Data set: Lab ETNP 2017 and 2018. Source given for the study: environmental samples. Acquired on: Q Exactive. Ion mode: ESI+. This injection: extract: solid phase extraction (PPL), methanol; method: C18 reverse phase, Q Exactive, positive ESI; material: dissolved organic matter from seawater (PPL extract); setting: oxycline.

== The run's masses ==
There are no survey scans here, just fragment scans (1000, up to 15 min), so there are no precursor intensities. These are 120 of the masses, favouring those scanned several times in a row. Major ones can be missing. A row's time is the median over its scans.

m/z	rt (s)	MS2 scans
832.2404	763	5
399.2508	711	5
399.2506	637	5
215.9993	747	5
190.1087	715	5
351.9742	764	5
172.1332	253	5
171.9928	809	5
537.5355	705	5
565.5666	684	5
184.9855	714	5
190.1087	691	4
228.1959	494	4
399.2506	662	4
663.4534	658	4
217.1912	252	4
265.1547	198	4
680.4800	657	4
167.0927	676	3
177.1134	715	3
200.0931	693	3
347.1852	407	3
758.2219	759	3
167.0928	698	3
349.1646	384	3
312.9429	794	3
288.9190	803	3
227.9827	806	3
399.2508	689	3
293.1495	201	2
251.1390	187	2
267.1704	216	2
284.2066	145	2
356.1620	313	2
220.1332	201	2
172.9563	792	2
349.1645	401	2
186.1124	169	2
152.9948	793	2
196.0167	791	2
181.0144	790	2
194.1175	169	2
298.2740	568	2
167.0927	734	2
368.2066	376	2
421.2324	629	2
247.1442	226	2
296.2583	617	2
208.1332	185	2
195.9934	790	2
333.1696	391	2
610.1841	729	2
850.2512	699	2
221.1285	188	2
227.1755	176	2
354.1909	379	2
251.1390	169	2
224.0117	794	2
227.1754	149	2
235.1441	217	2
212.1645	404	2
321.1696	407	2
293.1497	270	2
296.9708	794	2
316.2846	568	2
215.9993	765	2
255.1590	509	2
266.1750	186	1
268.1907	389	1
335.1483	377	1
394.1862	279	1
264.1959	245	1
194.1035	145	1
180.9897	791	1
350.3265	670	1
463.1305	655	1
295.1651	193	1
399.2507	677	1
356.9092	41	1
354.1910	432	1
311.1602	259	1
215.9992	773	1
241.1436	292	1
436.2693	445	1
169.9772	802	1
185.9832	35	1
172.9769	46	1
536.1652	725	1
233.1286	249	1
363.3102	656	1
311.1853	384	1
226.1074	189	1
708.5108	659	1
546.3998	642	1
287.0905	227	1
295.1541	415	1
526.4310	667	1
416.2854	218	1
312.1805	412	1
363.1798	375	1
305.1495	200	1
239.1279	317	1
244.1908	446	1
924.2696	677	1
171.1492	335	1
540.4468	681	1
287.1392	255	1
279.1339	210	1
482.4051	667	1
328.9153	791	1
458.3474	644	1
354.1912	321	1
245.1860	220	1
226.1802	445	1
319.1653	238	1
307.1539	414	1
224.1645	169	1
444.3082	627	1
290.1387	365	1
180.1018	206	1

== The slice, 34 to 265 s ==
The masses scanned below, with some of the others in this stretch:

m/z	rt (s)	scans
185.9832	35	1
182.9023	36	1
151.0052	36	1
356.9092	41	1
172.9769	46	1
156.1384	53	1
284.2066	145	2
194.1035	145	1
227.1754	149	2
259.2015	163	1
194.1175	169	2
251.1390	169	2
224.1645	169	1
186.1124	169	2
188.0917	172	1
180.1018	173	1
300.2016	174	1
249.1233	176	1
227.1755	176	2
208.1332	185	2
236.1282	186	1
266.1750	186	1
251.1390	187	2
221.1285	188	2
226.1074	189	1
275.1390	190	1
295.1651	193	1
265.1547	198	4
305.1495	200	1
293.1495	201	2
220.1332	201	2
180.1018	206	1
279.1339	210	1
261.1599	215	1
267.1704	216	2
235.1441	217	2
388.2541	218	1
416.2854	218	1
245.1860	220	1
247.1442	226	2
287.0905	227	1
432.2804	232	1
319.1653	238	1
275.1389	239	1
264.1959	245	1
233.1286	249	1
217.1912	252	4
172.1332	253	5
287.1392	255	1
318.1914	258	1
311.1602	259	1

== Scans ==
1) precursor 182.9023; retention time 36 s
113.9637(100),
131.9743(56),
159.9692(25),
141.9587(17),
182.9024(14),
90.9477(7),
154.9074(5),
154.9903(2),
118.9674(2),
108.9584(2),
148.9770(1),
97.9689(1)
Reads as inorganic or metal-containing ion. Estimated probability 0.80.

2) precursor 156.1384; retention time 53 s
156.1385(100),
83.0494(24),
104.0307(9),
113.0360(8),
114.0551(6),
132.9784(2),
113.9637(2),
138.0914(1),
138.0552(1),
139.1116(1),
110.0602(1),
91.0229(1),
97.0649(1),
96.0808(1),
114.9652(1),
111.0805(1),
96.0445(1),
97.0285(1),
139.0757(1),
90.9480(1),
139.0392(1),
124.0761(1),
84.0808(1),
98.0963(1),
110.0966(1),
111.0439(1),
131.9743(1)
Composition C9H18NO+; not identified further. Estimated probability 0.96.
Peaks:
156.1385 C9H18NO+ precursor
139.1116 C9H15O+
97.0649 C6H9O+
96.0808 C6H10N+
83.0494 C5H7O+

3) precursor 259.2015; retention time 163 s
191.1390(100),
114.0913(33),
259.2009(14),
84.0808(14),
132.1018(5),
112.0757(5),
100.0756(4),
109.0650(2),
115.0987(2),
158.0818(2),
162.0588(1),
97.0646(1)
Ion formula probably C13H27N2O3+. Estimated probability 0.80.
Peaks:
259.2009 C13H27N2O3+ precursor
191.1390 C8H19N2O3+
132.1018 C6H14NO2+
114.0913 C6H12NO+
112.0757 C6H10NO+
100.0756 C5H10NO+
84.0808 C5H10N+

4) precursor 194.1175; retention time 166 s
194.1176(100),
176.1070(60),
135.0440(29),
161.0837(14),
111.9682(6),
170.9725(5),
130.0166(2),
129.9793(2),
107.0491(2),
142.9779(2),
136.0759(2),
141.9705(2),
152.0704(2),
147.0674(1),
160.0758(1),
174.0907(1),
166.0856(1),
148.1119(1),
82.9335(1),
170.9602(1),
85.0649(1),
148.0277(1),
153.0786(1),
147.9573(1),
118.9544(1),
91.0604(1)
C11H16NO2+; most likely C11H15NO2 as [M+H]+. No structure assigned. Estimated probability 0.93.
Peaks:
194.1176 C11H16NO2+ precursor
176.1070 C11H14NO+
161.0837 C10H11NO+•
135.0440 C8H7O2+

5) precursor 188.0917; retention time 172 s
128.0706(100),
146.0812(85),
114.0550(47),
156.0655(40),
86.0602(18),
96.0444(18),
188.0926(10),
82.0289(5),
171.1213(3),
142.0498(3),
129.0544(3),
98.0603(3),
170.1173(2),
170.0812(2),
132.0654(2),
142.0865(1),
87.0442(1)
C8H14NO4+; most likely C8H13NO4 as [M+H]+. No structure assigned. Estimated probability 0.89.
Peaks:
188.0926 C8H14NO4+ precursor
156.0655 C7H10NO3+
146.0812 C6H12NO3+
128.0706 C6H10NO2+
114.0550 C5H8NO2+
96.0444 C5H6NO+
86.0602 C4H8NO+
82.0289 C4H4NO+
Possible structures for C8H13NO4 [M+H]+ (probability):
8% methyl (2S,4R)-1-acetyl-4-hydroxypyrrolidine-2-carboxylate, COC(=O)C1CC(O)CN1C(C)=O
6% methyl (Z)-2-acetamido-4-methoxybut-2-enoate, COCC=C(NC(C)=O)C(=O)OC
86% not listed

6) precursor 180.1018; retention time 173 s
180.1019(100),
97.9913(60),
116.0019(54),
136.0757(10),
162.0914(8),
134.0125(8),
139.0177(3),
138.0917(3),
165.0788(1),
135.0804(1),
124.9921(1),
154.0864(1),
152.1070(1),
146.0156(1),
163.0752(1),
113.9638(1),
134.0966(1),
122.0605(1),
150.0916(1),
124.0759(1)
Ion formula probably C10H14NO2+. Some main peaks are unassigned, so the spectrum may be mixed.

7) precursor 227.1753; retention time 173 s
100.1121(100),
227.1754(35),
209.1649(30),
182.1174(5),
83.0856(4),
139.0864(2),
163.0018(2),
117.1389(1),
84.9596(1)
Composition C12H23N2O2+; not identified further. Estimated probability 1.00.
Peaks:
227.1754 C12H23N2O2+ precursor
209.1649 C12H21N2O+
182.1174 C10H16NO2+
100.1121 C6H14N+
83.0856 C6H11+

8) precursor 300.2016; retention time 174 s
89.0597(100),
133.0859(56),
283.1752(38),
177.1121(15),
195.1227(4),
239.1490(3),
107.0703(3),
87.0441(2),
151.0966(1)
C12H26O7, seen as [M+NH4]+; assigned to Hexaethylene glycol, OCCOCCOCCOCCOCCOCCO. Estimated probability 0.95. Likely class: Organooxygen compounds.
Peaks:
283.1752 C12H27O7+
133.0859 C6H13O3+ from *CCOCCOCCO
89.0597 C4H9O2+ from *CCOCCO
Possible structures for C12H26O7 [M+NH4]+ (probability):
95% Hexaethylene glycol, OCCOCCOCCOCCOCCOCCO
5% not listed

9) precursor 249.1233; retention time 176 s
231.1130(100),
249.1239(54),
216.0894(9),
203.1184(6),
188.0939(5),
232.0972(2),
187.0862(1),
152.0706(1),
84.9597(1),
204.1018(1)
C13H17N2O3+; most likely C13H16N2O3 as [M+H]+. No structure assigned. Estimated probability 0.95.
Peaks:
249.1239 C13H17N2O3+ precursor
231.1130 C13H15N2O2+
203.1184 C12H15N2O+

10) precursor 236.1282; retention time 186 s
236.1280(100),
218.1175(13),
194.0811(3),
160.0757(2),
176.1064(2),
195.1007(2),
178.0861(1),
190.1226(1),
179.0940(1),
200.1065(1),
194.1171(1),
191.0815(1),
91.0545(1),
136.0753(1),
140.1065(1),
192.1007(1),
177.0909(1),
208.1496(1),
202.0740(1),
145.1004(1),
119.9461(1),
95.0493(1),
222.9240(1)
Composition C13H18NO3+; not identified further. Estimated probability 0.99.
Peaks:
236.1280 C13H18NO3+ precursor
218.1175 C13H16NO2+
200.1065 C13H14NO+
195.1007 C11H15O3+
194.1171 C11H16NO2+
194.0811 C10H12NO3+
190.1226 C12H16NO+
179.0940 C10H13NO2+•
178.0861 C10H12NO2+
177.0909 C11H13O2+
176.1064 C11H14NO+
160.0757 C10H10NO+
145.1004 C11H13+
140.1065 C8H14NO+
136.0753 C8H10NO+
95.0493 C6H7O+
91.0545 C7H7+
Possible structures for C13H17NO3 [M+H]+ (probability):
15% 1-(5-acetyl-2-amino-4-hydroxy-3-propylphenyl)ethanone, CCCc1c(N)c(C(C)=O)cc(C(C)=O)c1O
9% Virosine B, O=C1C=C2CC3C(O)CC2(O1)C1CCCCN31
76% not listed

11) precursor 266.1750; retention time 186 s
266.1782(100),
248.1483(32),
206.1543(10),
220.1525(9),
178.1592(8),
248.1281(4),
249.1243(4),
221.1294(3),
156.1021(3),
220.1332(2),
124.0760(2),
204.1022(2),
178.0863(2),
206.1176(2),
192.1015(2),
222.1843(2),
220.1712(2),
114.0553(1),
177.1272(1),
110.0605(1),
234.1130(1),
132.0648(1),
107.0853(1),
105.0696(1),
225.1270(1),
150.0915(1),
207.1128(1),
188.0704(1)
Neutral losses: C2H4O2 to 206.1543. Fragments with one fitting formula: 156.1021 C8H14NO2+, 124.0760 C7H10NO+.

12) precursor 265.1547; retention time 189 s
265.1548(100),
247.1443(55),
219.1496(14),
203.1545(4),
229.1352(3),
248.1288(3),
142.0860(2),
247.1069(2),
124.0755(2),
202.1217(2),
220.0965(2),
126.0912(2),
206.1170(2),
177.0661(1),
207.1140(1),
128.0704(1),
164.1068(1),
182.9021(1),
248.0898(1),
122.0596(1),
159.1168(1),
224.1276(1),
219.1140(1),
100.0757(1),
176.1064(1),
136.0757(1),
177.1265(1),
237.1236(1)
Composition C14H21N2O3+; not identified further. Estimated probability 1.00.
Peaks:
265.1548 C14H21N2O3+ precursor
248.1288 C14H18NO3+
247.1443 C14H19N2O2+
219.1496 C13H19N2O+
203.1545 C13H19N2+
142.0860 C7H12NO2+

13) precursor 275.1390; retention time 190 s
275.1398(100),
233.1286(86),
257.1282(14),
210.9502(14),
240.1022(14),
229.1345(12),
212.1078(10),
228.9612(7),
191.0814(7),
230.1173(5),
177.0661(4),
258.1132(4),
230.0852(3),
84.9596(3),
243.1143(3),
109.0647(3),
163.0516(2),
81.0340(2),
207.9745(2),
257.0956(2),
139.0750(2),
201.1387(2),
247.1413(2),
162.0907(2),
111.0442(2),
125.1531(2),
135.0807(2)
Composition C15H19N2O3+; not identified further. Estimated probability 0.99.
Peaks:
275.1398 C15H19N2O3+ precursor
258.1132 C15H16NO3+
257.1282 C15H17N2O2+
240.1022 C15H14NO2+
233.1286 C13H17N2O2+
230.1173 C14H16NO2+
229.1345 C14H17N2O+
212.1078 C14H14NO+
191.0814 C10H11N2O2+
177.0661 C9H9N2O2+

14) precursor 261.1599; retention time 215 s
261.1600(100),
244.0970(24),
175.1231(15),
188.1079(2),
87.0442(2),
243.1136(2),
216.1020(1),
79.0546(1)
C15H21N2O2+; most likely C15H20N2O2 as [M+H]+. No structure assigned.

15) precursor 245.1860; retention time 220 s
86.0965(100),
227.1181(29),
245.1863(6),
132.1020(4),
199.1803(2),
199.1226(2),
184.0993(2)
[M+H]+ of C12H24N2O3; a weak lead is Leucylleucine, CC(C)CC(N)C(=O)NC(CC(C)C)C(=O)O or something close to it. Estimated probability 0.52. Likely class: Carboxylic acids and derivatives.
Peaks:
245.1863 C12H25N2O3+ precursor
86.0965 C5H12N+

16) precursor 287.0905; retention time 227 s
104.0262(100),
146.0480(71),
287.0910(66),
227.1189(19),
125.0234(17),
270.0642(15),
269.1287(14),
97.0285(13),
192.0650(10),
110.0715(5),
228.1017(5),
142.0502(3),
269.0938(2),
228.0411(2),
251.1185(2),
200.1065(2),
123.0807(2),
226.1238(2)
Candidate ion formulas, none certain: C11H16ClN4O3+, score 0.23. Neutral losses: NH3 to 270.0642. Fragments with one fitting formula: 125.0234 C6H5O3+, 97.0285 C5H5O2+.

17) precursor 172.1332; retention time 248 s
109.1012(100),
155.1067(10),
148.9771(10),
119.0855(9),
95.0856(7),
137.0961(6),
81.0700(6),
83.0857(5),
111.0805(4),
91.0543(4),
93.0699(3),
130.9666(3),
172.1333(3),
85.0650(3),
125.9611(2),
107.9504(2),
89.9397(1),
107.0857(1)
Composition C9H18NO2+; not identified further. Estimated probability 1.00.
Peaks:
172.1333 C9H18NO2+ precursor
155.1067 C9H15O2+
137.0961 C9H13O+
119.0855 C9H11+
111.0805 C7H11O+
109.1012 C8H13+
95.0856 C7H11+
83.0857 C6H11+
81.0700 C6H9+

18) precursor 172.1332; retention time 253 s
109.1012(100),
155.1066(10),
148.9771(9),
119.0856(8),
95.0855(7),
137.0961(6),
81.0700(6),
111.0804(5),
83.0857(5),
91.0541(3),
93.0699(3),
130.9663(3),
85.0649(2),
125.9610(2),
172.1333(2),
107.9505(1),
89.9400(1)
Composition C9H18NO2+; not identified further. Estimated probability 1.00.
Peaks:
172.1333 C9H18NO2+ precursor
155.1066 C9H15O2+
137.0961 C9H13O+
119.0856 C9H11+
111.0804 C7H11O+
109.1012 C8H13+
95.0855 C7H11+
83.0857 C6H11+
81.0700 C6H9+

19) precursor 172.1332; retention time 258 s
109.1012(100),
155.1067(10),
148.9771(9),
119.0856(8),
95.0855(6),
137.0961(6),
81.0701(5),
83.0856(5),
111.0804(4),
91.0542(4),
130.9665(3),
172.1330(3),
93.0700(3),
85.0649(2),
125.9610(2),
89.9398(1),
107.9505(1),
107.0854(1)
Composition C9H18NO2+; not identified further. Estimated probability 1.00.
Peaks:
172.1330 C9H18NO2+ precursor
155.1067 C9H15O2+
137.0961 C9H13O+
119.0856 C9H11+
109.1012 C8H13+
95.0855 C7H11+
83.0856 C6H11+
81.0701 C6H9+

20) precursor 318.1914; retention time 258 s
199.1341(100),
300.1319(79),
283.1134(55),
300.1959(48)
Composition C15H28NO6+; not identified further. This scan alone may not settle the call.

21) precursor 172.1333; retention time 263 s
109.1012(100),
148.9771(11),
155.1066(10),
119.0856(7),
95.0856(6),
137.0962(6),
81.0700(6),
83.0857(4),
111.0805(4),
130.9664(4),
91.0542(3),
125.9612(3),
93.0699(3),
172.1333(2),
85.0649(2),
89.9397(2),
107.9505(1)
Composition C9H18NO2+; not identified further. Estimated probability 1.00.
Peaks:
172.1333 C9H18NO2+ precursor
155.1066 C9H15O2+
137.0962 C9H13O+
119.0856 C9H11+
109.1012 C8H13+
95.0856 C7H11+
83.0857 C6H11+
81.0700 C6H9+

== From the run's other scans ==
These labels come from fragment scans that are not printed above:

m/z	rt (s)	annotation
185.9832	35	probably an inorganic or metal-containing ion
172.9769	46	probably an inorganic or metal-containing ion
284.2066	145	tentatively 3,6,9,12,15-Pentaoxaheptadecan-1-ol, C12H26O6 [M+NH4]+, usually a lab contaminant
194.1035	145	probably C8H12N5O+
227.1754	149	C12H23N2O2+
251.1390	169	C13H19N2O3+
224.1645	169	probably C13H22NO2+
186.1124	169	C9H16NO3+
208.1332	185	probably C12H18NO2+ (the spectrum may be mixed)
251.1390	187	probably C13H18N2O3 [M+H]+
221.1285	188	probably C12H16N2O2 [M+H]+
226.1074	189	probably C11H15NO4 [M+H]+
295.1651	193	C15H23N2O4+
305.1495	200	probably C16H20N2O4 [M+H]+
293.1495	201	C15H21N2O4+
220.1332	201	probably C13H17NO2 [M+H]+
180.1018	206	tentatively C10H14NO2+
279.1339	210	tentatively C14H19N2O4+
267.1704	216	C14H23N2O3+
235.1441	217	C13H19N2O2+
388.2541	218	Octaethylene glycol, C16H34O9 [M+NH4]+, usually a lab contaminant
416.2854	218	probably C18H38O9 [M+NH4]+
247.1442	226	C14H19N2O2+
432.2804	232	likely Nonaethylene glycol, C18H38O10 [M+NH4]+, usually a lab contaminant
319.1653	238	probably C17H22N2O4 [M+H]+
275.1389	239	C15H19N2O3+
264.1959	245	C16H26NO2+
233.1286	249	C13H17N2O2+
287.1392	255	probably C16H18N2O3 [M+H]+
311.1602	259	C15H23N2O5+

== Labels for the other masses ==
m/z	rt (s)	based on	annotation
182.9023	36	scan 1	probably an inorganic or metal-containing ion
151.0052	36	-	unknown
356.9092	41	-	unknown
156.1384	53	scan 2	C9H18NO+
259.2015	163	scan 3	tentatively C13H27N2O3+
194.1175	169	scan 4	probably C11H15NO2 [M+H]+
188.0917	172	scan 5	probably C8H13NO4 [M+H]+
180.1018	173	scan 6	tentatively C10H14NO2+ (the spectrum may be mixed)
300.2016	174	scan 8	Hexaethylene glycol, C12H26O7 [M+NH4]+, usually a lab contaminant
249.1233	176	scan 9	probably C13H16N2O3 [M+H]+
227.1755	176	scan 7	C12H23N2O2+
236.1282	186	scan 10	C13H18NO3+
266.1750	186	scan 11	unknown
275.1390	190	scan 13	C15H19N2O3+
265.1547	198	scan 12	C14H21N2O3+
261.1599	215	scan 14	probably C15H20N2O2 [M+H]+
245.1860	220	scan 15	tentatively Leucylleucine or an isomer, C12H24N2O3 [M+H]+
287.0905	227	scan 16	unknown
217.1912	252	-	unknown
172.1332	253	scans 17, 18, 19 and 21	C9H18NO2+
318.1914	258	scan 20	probably C15H28NO6+